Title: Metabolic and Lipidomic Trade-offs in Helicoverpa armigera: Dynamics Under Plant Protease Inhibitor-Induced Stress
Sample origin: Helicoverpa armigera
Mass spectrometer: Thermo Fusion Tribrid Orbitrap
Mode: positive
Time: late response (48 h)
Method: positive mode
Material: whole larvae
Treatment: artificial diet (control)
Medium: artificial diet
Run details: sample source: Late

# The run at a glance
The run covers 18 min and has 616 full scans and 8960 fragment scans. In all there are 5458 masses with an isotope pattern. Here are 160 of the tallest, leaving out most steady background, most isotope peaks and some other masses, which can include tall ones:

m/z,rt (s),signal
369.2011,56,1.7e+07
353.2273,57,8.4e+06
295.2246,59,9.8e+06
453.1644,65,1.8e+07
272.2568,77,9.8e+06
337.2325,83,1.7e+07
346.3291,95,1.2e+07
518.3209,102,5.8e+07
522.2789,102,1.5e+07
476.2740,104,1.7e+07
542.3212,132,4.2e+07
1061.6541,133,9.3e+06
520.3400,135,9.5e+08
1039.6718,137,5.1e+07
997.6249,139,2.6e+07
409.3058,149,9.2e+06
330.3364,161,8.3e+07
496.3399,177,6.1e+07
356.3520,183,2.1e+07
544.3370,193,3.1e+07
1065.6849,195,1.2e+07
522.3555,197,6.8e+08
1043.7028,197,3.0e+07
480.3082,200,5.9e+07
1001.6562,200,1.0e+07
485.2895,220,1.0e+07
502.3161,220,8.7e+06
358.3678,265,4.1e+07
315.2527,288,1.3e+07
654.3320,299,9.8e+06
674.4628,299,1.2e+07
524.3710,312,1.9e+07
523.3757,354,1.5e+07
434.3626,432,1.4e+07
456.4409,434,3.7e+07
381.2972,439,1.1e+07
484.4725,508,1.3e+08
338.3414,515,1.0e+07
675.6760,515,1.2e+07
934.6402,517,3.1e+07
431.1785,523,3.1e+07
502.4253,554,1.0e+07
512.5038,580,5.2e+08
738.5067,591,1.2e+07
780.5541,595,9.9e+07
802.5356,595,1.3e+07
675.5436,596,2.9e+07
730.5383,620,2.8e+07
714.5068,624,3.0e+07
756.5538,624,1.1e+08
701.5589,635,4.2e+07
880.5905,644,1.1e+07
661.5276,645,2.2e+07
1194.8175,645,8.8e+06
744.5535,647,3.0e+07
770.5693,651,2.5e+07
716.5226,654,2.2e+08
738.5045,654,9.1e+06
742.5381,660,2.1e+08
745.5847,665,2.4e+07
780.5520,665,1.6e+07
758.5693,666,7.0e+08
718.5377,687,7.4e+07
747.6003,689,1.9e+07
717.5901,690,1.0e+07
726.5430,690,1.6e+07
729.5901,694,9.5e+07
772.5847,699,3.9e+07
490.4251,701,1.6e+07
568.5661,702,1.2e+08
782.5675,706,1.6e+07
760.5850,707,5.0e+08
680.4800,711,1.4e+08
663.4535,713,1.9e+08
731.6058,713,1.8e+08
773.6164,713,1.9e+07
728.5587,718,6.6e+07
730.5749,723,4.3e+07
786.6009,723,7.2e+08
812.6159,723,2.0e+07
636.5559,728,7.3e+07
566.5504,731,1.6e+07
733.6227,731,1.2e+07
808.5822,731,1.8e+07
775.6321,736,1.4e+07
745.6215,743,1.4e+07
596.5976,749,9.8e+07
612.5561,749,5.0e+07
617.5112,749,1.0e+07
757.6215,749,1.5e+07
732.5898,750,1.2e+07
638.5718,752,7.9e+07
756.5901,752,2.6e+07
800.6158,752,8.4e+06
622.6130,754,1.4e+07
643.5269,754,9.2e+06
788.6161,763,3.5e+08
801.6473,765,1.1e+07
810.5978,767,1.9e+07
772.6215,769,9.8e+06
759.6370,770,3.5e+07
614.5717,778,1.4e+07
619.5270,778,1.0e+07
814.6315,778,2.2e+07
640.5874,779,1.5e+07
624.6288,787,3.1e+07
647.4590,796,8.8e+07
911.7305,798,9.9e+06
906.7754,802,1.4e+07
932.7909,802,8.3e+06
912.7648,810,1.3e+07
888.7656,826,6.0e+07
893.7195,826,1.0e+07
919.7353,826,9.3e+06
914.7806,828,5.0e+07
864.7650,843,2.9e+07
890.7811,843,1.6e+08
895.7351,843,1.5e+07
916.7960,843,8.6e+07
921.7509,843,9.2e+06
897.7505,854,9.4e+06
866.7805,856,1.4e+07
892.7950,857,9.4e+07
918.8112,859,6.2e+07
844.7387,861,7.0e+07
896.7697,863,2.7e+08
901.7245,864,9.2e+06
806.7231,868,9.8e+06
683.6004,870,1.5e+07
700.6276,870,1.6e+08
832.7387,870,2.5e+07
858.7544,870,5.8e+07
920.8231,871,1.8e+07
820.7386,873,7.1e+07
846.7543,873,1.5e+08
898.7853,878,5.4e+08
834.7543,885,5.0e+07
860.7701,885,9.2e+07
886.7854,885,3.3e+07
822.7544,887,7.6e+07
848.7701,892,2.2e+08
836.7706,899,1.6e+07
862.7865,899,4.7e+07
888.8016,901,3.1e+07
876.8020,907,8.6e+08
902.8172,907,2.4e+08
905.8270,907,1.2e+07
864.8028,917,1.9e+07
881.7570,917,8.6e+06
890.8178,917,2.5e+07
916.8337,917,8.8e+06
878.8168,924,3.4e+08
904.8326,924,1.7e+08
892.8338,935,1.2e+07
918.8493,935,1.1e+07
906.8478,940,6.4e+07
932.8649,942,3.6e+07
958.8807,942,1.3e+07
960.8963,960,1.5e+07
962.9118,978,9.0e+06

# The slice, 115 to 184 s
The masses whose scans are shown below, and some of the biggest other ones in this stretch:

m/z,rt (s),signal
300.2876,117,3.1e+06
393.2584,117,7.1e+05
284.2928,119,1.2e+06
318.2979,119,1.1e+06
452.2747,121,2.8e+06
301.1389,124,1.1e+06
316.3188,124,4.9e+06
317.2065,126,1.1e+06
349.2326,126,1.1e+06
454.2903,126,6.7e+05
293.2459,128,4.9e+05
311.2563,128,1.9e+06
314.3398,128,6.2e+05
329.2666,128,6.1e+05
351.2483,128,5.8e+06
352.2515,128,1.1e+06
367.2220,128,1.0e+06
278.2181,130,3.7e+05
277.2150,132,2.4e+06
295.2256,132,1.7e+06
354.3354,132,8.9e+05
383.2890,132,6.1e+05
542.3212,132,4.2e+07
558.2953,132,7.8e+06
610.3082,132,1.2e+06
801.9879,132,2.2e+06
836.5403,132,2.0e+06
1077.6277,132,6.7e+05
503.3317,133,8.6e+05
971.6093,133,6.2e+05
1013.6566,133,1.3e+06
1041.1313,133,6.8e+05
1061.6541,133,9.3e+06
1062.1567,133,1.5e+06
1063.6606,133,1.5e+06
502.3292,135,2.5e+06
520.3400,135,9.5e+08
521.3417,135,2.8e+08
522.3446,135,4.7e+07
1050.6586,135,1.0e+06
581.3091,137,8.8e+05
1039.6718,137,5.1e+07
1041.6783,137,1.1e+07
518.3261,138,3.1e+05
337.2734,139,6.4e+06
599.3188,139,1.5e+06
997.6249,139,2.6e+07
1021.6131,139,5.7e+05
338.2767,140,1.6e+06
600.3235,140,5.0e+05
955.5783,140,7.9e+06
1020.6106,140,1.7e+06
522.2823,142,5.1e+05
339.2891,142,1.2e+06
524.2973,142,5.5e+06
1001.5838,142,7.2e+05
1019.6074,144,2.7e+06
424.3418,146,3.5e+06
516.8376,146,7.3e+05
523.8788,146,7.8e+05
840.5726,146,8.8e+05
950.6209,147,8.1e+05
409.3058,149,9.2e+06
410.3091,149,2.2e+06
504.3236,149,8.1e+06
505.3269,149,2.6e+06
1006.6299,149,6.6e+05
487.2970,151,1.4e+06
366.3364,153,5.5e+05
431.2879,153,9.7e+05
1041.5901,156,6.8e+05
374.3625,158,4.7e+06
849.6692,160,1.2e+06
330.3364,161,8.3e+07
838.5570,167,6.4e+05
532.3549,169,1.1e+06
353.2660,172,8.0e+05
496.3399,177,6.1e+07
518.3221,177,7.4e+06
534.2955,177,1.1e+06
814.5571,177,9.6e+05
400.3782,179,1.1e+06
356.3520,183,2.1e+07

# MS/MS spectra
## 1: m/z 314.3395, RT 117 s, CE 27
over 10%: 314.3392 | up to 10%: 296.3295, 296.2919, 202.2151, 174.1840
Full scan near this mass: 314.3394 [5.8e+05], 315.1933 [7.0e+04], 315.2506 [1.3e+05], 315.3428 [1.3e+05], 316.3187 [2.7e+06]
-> Tentative composition C20H44NO+. (p = 0.73).
Fragment ions:
314.3392 precursor
296.3295 C20H42N+ (H2O lost)
202.2151 C12H28NO+
174.1840 C10H24NO+

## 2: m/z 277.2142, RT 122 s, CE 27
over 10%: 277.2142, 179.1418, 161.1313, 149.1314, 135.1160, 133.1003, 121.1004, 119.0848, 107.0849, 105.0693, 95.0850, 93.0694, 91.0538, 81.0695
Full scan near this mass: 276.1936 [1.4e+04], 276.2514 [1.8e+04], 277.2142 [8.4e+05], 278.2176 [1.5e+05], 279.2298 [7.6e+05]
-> By mass alone: 161.1313 C12H17+, 149.1314 C11H17+, 135.1160 C10H15+, 133.1003 C10H13+, 121.1004 C9H13+, 119.0848 C9H11+, 107.0849 C8H11+, 105.0693 C8H9+, 95.0850 C7H11+, 93.0694 C7H9+, 91.0538 C7H7+, 81.0695 C6H9+. Possible markers: 91.0538 (benzyl or tropylium). Formula: undetermined. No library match.

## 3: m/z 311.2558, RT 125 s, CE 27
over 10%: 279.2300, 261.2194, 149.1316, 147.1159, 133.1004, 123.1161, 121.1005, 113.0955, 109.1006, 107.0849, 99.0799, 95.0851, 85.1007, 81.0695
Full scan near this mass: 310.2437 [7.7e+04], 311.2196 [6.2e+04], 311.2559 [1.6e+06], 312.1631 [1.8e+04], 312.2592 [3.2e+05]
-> By mass alone: 149.1316 C11H17+, 123.1161 C9H15+, 121.1005 C9H13+, 113.0955 C7H13O+, 109.1006 C8H13+, 107.0849 C8H11+, 99.0799 C6H11O+, 95.0851 C7H11+, 85.1007 C6H13+, 81.0695 C6H9+. Formula: undetermined. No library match.

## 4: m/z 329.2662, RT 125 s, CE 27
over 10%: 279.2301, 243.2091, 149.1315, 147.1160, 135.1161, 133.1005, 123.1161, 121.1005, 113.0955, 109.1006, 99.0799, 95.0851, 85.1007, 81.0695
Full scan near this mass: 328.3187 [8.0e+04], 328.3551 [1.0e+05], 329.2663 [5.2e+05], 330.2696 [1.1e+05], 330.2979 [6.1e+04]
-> By mass alone: 123.1161 C9H15+, 121.1005 C9H13+, 113.0955 C7H13O+, 109.1006 C8H13+, 99.0799 C6H11O+, 95.0851 C7H11+, 85.1007 C6H13+, 81.0695 C6H9+. Formula: undetermined. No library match.

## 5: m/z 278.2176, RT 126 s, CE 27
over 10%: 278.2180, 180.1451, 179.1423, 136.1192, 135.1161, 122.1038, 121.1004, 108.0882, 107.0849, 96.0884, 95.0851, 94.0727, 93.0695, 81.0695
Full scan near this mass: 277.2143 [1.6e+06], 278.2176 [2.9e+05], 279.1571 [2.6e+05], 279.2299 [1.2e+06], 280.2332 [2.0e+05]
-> Formula: undetermined. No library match.

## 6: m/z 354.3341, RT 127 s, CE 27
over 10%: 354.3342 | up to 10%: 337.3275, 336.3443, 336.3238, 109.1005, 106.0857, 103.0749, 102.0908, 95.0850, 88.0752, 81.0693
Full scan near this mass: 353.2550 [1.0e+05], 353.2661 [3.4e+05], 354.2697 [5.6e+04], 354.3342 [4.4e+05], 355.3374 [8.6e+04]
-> Tentative composition C22H44NO2+. (p = 0.77).
Fragment ions:
354.3342 precursor
336.3238 C22H42NO+ (H2O lost)
109.1005 C8H13+
106.0857 C4H12NO2+
103.0749 C5H11O2+
102.0908 C5H12NO+
95.0850 C7H11+
88.0752 C4H10NO+
81.0693 C6H9+

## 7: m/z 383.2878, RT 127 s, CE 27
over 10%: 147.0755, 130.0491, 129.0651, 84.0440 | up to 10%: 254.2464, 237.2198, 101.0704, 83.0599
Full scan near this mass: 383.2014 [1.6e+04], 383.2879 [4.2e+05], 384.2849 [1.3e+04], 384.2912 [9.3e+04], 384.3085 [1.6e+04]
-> A weak lead: FA 16:1 amide of glutamine, C21H38N2O4, [M+H]+. (p = 0.59).
Fragment ions:
254.2464 C16H32NO+
237.2198 C16H29O+
147.0755 C5H11N2O3+
130.0491 C5H8NO3+
129.0651 C5H9N2O2+
101.0704 C4H9N2O+
84.0440 C4H6NO+
83.0599 C4H7N2+

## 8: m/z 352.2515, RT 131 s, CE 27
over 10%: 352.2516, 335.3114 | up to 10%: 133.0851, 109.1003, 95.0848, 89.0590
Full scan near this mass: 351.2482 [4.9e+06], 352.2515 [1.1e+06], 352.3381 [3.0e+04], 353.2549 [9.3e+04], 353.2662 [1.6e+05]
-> By mass alone: 133.0851 C6H13O3+, 109.1003 C8H13+, 95.0848 C7H11+, 89.0590 C4H9O2+. Formula: undetermined. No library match.

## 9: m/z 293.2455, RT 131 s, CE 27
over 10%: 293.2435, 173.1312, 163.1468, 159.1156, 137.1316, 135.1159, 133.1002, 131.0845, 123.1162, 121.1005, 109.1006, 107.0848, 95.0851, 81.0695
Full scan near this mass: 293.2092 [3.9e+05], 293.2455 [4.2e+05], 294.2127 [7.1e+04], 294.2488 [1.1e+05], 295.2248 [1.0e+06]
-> By mass alone: 163.1468 C12H19+, 137.1316 C10H17+, 135.1159 C10H15+, 133.1002 C10H13+, 123.1162 C9H15+, 121.1005 C9H13+, 109.1006 C8H13+, 107.0848 C8H11+, 95.0851 C7H11+, 81.0695 C6H9+. Formula: undetermined. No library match.

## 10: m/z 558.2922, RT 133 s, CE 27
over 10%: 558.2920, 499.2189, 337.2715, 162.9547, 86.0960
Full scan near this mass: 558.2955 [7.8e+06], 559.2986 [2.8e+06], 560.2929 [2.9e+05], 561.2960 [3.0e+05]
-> Likely formula C26H50NO7P ([M+K]+, ion C26H50KNO7P+). (p = 0.75).
Fragment ions:
558.2920 precursor
499.2189 C23H41KO7P+ (C3H9N lost)
337.2715 C21H37O3+
162.9547 C2H5KO4P+
86.0960 C5H12N+

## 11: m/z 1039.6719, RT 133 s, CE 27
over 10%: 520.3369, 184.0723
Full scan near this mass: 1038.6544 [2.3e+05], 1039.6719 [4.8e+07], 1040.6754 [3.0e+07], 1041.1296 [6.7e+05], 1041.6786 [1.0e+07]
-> Tentative composition C52H101N2O14P2+. (p = 0.84). Likely class: Glycerophospholipids.
Fragment ions:
184.0723 C5H15NO4P+

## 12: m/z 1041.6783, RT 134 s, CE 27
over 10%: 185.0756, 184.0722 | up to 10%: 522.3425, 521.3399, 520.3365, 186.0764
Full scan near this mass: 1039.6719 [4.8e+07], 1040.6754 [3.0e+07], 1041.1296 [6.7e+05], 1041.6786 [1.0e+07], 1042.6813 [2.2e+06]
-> Tentative composition C52H101N2O14P2+. What was isolated is the M+2 isotope of that ion. (p = 0.76)

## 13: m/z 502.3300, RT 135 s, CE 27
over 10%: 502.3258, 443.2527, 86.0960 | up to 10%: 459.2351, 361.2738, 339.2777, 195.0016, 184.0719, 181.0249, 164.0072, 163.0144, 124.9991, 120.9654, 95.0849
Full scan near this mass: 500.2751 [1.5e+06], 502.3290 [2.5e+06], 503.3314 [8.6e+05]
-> A weak lead: LPC 18:2, C26H50NO7P, [M+H-H2O]+. (p = 0.68).
Fragment ions:
502.3258 precursor
443.2527 C23H40O6P+ (C3H9N lost)
184.0719 C5H15NO4P+
181.0249 C5H10O5P+
163.0144 C5H8O4P+
124.9991 C2H6O4P+
95.0849 C7H11+
86.0960 C5H12N+

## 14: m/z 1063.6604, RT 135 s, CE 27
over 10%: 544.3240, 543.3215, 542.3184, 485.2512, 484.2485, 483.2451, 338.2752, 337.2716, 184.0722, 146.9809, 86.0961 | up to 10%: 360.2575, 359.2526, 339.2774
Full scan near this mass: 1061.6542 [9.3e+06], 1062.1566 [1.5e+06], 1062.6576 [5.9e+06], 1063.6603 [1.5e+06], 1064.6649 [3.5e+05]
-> Tentative composition C52H100N2NaO14P2+. What was isolated is the M+2 isotope of that ion. (p = 0.85)

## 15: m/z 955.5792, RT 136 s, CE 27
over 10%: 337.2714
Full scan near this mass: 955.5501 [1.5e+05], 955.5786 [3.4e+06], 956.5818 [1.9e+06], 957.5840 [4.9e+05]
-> Tentative composition C46H89N2O14P2+. (p = 0.66). Likely class: Glycerophospholipids.
Fragment ions:
337.2714 C21H37O3+

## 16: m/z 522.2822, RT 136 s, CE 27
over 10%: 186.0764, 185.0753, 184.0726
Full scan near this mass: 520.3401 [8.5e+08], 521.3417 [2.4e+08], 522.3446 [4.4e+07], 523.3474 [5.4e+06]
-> Likely the lipid LPS 18:2 (C24H44NO9P, [M+H]+). A better scan would help confirm this. (p = 0.79) The spectrum may be mixed.
Fragment ions:
184.0726 C5H15NO4P+

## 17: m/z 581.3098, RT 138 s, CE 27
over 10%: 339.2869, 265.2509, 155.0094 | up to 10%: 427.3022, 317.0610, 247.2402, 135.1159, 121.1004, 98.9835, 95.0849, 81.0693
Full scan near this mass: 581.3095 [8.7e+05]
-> A weak lead: LPI 18:1, C27H51O12P, [M+H-H2O]+. (p = 0.55).
Fragment ions:
427.3022 C24H43O6+
339.2869 C21H39O3+
317.0610 C9H18O10P+
265.2509 C18H33O+
247.2402 C18H31+
155.0094 C3H8O5P+
135.1159 C10H15+
121.1004 C9H13+
98.9835 H4O4P+
95.0849 C7H11+
81.0693 C6H9+

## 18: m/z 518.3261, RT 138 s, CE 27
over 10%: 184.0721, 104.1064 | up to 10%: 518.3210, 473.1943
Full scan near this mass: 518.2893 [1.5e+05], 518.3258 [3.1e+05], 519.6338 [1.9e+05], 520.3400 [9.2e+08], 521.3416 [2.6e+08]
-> Likely formula C26H48NO7P ([M+H]+, ion C26H49NO7P+). (p = 0.89) Likely class: Glycerophospholipids. The spectrum may be mixed.
Fragment ions:
518.3210 precursor
184.0721 C5H15NO4P+
104.1064 C5H14NO+

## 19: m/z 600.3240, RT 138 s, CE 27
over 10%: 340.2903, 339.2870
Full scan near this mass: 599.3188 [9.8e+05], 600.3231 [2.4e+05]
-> Tentative composition C27H52O12P+. What was isolated is the M+1 isotope of that ion.

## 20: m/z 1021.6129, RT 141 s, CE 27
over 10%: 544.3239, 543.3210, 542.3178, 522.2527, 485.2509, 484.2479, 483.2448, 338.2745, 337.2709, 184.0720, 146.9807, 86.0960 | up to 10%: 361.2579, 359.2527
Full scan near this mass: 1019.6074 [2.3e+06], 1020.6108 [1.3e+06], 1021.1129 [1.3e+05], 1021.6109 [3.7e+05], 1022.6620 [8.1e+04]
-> By mass alone: 86.0960 C5H12N+. Formula: undetermined. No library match.

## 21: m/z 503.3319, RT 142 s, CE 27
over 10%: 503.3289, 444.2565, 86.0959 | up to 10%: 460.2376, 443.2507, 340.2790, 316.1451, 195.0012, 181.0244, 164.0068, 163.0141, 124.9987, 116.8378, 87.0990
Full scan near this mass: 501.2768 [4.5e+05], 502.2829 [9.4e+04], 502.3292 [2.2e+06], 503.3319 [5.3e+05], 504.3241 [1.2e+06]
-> A weak lead: LPC 18:2, C26H50NO7P, [M+H-H2O]+. What was isolated is the M+1 isotope of that ion. (p = 0.65)

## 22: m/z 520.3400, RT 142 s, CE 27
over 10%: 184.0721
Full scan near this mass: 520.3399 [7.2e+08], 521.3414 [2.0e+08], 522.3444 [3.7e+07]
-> Likely formula C26H50NO7P ([M+H]+, ion C26H51NO7P+). (p = 0.83). Likely class: Glycerophospholipids.
Fragment ions:
184.0721 C5H15NO4P+

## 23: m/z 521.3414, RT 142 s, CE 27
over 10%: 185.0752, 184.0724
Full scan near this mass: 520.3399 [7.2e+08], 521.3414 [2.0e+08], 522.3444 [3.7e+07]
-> Likely the lipid LPC 18:2 (C26H50NO7P, [M+H]+). What was isolated is the M+1 isotope of that ion. (p = 0.78)

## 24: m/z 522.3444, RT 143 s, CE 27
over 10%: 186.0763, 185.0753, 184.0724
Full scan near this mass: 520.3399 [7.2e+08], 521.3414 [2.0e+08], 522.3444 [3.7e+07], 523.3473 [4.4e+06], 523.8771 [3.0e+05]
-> A weak lead: LPC 18:2, C26H50NO7P, [M+H]+. What was isolated is the M+2 isotope of that ion. (p = 0.65)

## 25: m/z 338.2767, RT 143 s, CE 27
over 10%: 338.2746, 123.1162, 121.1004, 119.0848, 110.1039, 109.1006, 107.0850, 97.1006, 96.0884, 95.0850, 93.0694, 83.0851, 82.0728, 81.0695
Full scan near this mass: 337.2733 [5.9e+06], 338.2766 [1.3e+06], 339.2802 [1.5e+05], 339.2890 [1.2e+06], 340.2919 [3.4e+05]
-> A weak lead: MG 18:2, C21H38O4, [M+H-H2O]+. What was isolated is the M+1 isotope of that ion. (p = 0.54)

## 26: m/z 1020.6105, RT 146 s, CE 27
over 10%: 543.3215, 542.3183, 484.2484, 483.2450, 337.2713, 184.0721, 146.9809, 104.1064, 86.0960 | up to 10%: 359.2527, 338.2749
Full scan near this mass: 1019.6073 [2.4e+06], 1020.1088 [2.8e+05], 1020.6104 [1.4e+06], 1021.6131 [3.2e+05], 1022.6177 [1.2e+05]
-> By mass alone: 104.1064 C5H14NO+, 86.0960 C5H12N+. Possible markers: 104.1064 (choline). Formula: undetermined. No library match.

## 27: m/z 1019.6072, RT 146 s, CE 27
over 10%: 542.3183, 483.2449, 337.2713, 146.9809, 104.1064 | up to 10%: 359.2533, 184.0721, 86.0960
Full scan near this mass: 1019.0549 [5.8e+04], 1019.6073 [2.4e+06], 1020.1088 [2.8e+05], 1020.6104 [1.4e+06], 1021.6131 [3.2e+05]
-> By mass alone: 104.1064 C5H14NO+, 86.0960 C5H12N+. Possible markers: 104.1064 (choline). Formula: undetermined. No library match.

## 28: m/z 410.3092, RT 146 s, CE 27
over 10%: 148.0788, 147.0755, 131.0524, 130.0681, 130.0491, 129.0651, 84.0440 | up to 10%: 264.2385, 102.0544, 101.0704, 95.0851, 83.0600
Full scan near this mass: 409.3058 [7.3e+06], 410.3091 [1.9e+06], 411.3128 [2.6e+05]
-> A weak lead: FA 18:2 amide of glutamine, C23H40N2O4, [M+H]+. What was isolated is the M+1 isotope of that ion. (p = 0.51)

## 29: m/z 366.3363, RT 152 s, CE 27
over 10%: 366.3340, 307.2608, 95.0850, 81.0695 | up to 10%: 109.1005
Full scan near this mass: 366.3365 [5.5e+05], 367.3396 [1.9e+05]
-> Ion formula C23H44NO2+; adduct and structure open. (p = 1.00).
Fragment ions:
366.3340 precursor
307.2608 C20H35O2+ (C3H9N lost)
109.1005 C8H13+
95.0850 C7H11+
81.0695 C6H9+

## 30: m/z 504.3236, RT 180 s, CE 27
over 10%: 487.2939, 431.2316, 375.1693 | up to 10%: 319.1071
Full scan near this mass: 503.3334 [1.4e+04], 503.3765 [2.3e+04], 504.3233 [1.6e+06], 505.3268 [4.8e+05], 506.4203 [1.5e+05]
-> Tentative composition C29H47NO4P+. (p = 0.59).
Candidates for C29H43O4P [M+NH4]+, with the chance of each:
CC(C)(C)c1cc2c(c(C(C)(C)C)c1)OP(=O)(O)Oc1c(cc(C(C)(C)C)cc1C(C)(C)C)C2: 47%
not listed: 53%
Fragment ions:
487.2939 C29H44O4P+ (NH3 lost)
431.2316 C25H36O4P+ (C4H11N lost)
375.1693 C21H28O4P+
319.1071 C17H20O4P+

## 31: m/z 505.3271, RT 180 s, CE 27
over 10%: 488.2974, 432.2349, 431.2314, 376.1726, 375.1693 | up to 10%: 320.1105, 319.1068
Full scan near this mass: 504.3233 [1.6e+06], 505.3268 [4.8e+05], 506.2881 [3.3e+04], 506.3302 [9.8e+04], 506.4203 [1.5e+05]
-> Tentative composition C29H47NO4P+. What was isolated is the M+1 isotope of that ion.

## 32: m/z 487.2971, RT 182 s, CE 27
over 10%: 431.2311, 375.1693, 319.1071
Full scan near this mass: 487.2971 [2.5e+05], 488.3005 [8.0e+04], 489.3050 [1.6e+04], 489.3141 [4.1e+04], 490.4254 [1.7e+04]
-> [M+H]+ of C29H43O4P; best candidate, uncertain: CC(C)(C)c1cc2c(c(C(C)(C)C)c1)OP(=O)(O)Oc1c(cc(C(C)(C)C)cc1C(C)(C)C)C2. (p = 0.54). Likely class: Organic phosphoric acids and derivatives.
Candidates for C29H43O4P [M+H]+, with the chance of each:
CC(C)(C)c1cc2c(c(C(C)(C)C)c1)OP(=O)(O)Oc1c(cc(C(C)(C)C)cc1C(C)(C)C)C2: 54%
CC(C)(C)c1ccc2c(C(C)(C)C)c1Cc1c(C(C)(C)C)ccc(c1C(C)(C)C)OP(=O)(O)O2: 4%
COP1(=O)Oc2c(cc(C(C)(C)C)cc2C(C)(C)C)-c2cc(C(C)(C)C)cc(C(C)(C)C)c2O1: 4%
CC(C)(C)c1cc2c(c(C(C)(C)C)c1)Cc1c(cc(C(C)(C)C)cc1C(C)(C)C)OP(=O)(O)O2: 4%
not listed: 34%
Fragment ions:
431.2311 C25H36O4P+ (C4H8 lost)
375.1693 C21H28O4P+
319.1071 C17H20O4P+

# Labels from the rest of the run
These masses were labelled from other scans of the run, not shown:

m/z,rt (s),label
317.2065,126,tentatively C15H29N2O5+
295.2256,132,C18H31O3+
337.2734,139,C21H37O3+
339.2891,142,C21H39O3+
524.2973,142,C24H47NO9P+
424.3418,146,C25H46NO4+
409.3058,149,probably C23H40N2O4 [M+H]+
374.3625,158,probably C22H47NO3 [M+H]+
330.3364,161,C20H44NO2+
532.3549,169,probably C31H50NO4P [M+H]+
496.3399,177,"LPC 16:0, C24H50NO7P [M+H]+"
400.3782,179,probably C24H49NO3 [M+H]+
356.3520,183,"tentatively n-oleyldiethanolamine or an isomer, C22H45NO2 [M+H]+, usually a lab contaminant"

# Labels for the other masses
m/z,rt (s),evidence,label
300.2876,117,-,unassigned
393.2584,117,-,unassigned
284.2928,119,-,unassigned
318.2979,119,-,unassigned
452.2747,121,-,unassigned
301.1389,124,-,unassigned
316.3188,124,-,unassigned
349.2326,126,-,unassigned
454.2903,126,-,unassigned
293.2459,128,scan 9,unassigned
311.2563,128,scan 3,unassigned
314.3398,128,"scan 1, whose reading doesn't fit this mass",unassigned
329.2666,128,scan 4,unassigned
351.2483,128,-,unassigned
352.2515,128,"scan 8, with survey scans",probably an isotope peak of 351.2483
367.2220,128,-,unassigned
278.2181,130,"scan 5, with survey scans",probably an isotope peak of 277.2150
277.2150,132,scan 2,unassigned
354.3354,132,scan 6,tentatively C22H44NO2+
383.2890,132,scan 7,"tentatively FA 16:1 amide of glutamine, C21H38N2O4 [M+H]+"
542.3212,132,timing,probably [M+Na]+ of the molecule that gives 520.3400 (C26H50NO7P)
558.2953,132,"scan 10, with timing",probably [M+K]+ of the molecule that gives 520.3400 (C26H50NO7P)
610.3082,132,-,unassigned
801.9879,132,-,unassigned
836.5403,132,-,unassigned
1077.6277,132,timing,probably [2M+K]+ of the molecule that gives 502.3292 (tentatively LPC 18:2)
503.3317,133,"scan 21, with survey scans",probably an isotope peak of 502.3292
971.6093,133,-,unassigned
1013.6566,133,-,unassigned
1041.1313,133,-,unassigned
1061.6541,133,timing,probably [2M+Na]+ of the molecule that gives 502.3292 (tentatively LPC 18:2)
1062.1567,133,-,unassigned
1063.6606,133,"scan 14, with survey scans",probably an isotope peak of 1061.6541
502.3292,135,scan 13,"tentatively LPC 18:2, C26H50NO7P [M+H-H2O]+"
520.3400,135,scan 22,probably C26H50NO7P [M+H]+
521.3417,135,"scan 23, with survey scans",probably an isotope peak of 520.3400
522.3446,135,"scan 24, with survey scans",probably an isotope peak of 520.3400
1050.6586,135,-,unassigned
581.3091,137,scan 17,"tentatively LPI 18:1, C27H51O12P [M+H-H2O]+"
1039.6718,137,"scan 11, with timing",probably [2M+H]+ of the molecule that gives 520.3400 (C26H50NO7P)
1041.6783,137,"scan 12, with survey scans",probably an isotope peak of 1039.6718
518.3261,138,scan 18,probably C26H48NO7P [M+H]+ (the spectrum may be mixed)
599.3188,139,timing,probably [M+H]+ of the molecule that gives 581.3091 (tentatively LPI 18:1)
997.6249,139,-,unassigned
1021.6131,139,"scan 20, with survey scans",probably an isotope peak of 1019.6074
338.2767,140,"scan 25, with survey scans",probably an isotope peak of 337.2734
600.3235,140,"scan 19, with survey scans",probably an isotope peak of 599.3188
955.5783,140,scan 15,tentatively C46H89N2O14P2+
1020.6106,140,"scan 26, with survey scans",probably an isotope peak of 1019.6074
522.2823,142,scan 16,"likely LPS 18:2, C24H44NO9P [M+H]+ (the spectrum may be mixed)"
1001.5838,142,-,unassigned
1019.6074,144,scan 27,unassigned
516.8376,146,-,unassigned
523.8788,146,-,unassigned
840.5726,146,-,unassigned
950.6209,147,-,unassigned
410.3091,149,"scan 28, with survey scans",probably an isotope peak of 409.3058
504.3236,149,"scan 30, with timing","probably [M+NH4]+ of the molecule that gives 487.2970 (C29H43O4P), usually a lab contaminant"
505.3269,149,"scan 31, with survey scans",probably an isotope peak of 504.3236
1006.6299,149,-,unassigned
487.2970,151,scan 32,"tentatively CC(C)(C)c1cc2c(c(C(C)(C)C)c1)OP(=O)(O)Oc1c(cc(C(C)(C)C)cc1C(C)(C)C)C2, C29H43O4P [M+H]+, usually a lab contaminant"
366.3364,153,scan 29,C23H44NO2+
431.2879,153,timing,probably [M+Na]+ of the molecule that gives 409.3058 (C23H40N2O4)
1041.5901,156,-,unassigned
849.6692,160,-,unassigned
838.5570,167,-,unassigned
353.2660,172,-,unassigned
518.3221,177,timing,probably [M+Na]+ of the molecule that gives 496.3399 (LPC 16:0)
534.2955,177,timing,probably [M+K]+ of the molecule that gives 496.3399 (LPC 16:0)
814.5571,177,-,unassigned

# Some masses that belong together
- At 135 s, 3 masses probably come from one molecule, tentatively LPC 18:2 (C26H50NO7P): 502.3292 [M+H-H2O]+, 1061.6541 [2M+Na]+ and 1077.6277 [2M+K]+.
- At 135 s, 4 masses probably come from one molecule, C26H50NO7P: 520.3400 [M+H]+, 542.3212 [M+Na]+, 558.2953 [M+K]+ and 1039.6718 [2M+H]+.
- At 137 s, 2 masses probably come from one molecule, tentatively LPI 18:1 (C27H51O12P): 581.3091 [M+H-H2O]+ and 599.3188 [M+H]+.
- At 149 s, 2 masses probably come from one molecule, C23H40N2O4: 409.3058 [M+H]+ and 431.2879 [M+Na]+.
- At 151 s, 2 masses probably come from one molecule, tentatively CC(C)(C)c1cc2c(c(C(C)(C)C)c1)OP(=O)(O)Oc1c(cc(C(C)(C)C)cc1C(C)(C)C)C2 (C29H43O4P), usually a lab contaminant: 487.2970 [M+H]+ and 504.3236 [M+NH4]+.
- At 177 s, 3 masses probably come from one molecule, LPC 16:0 (C24H50NO7P): 496.3399 [M+H]+, 518.3221 [M+Na]+ and 534.2955 [M+K]+.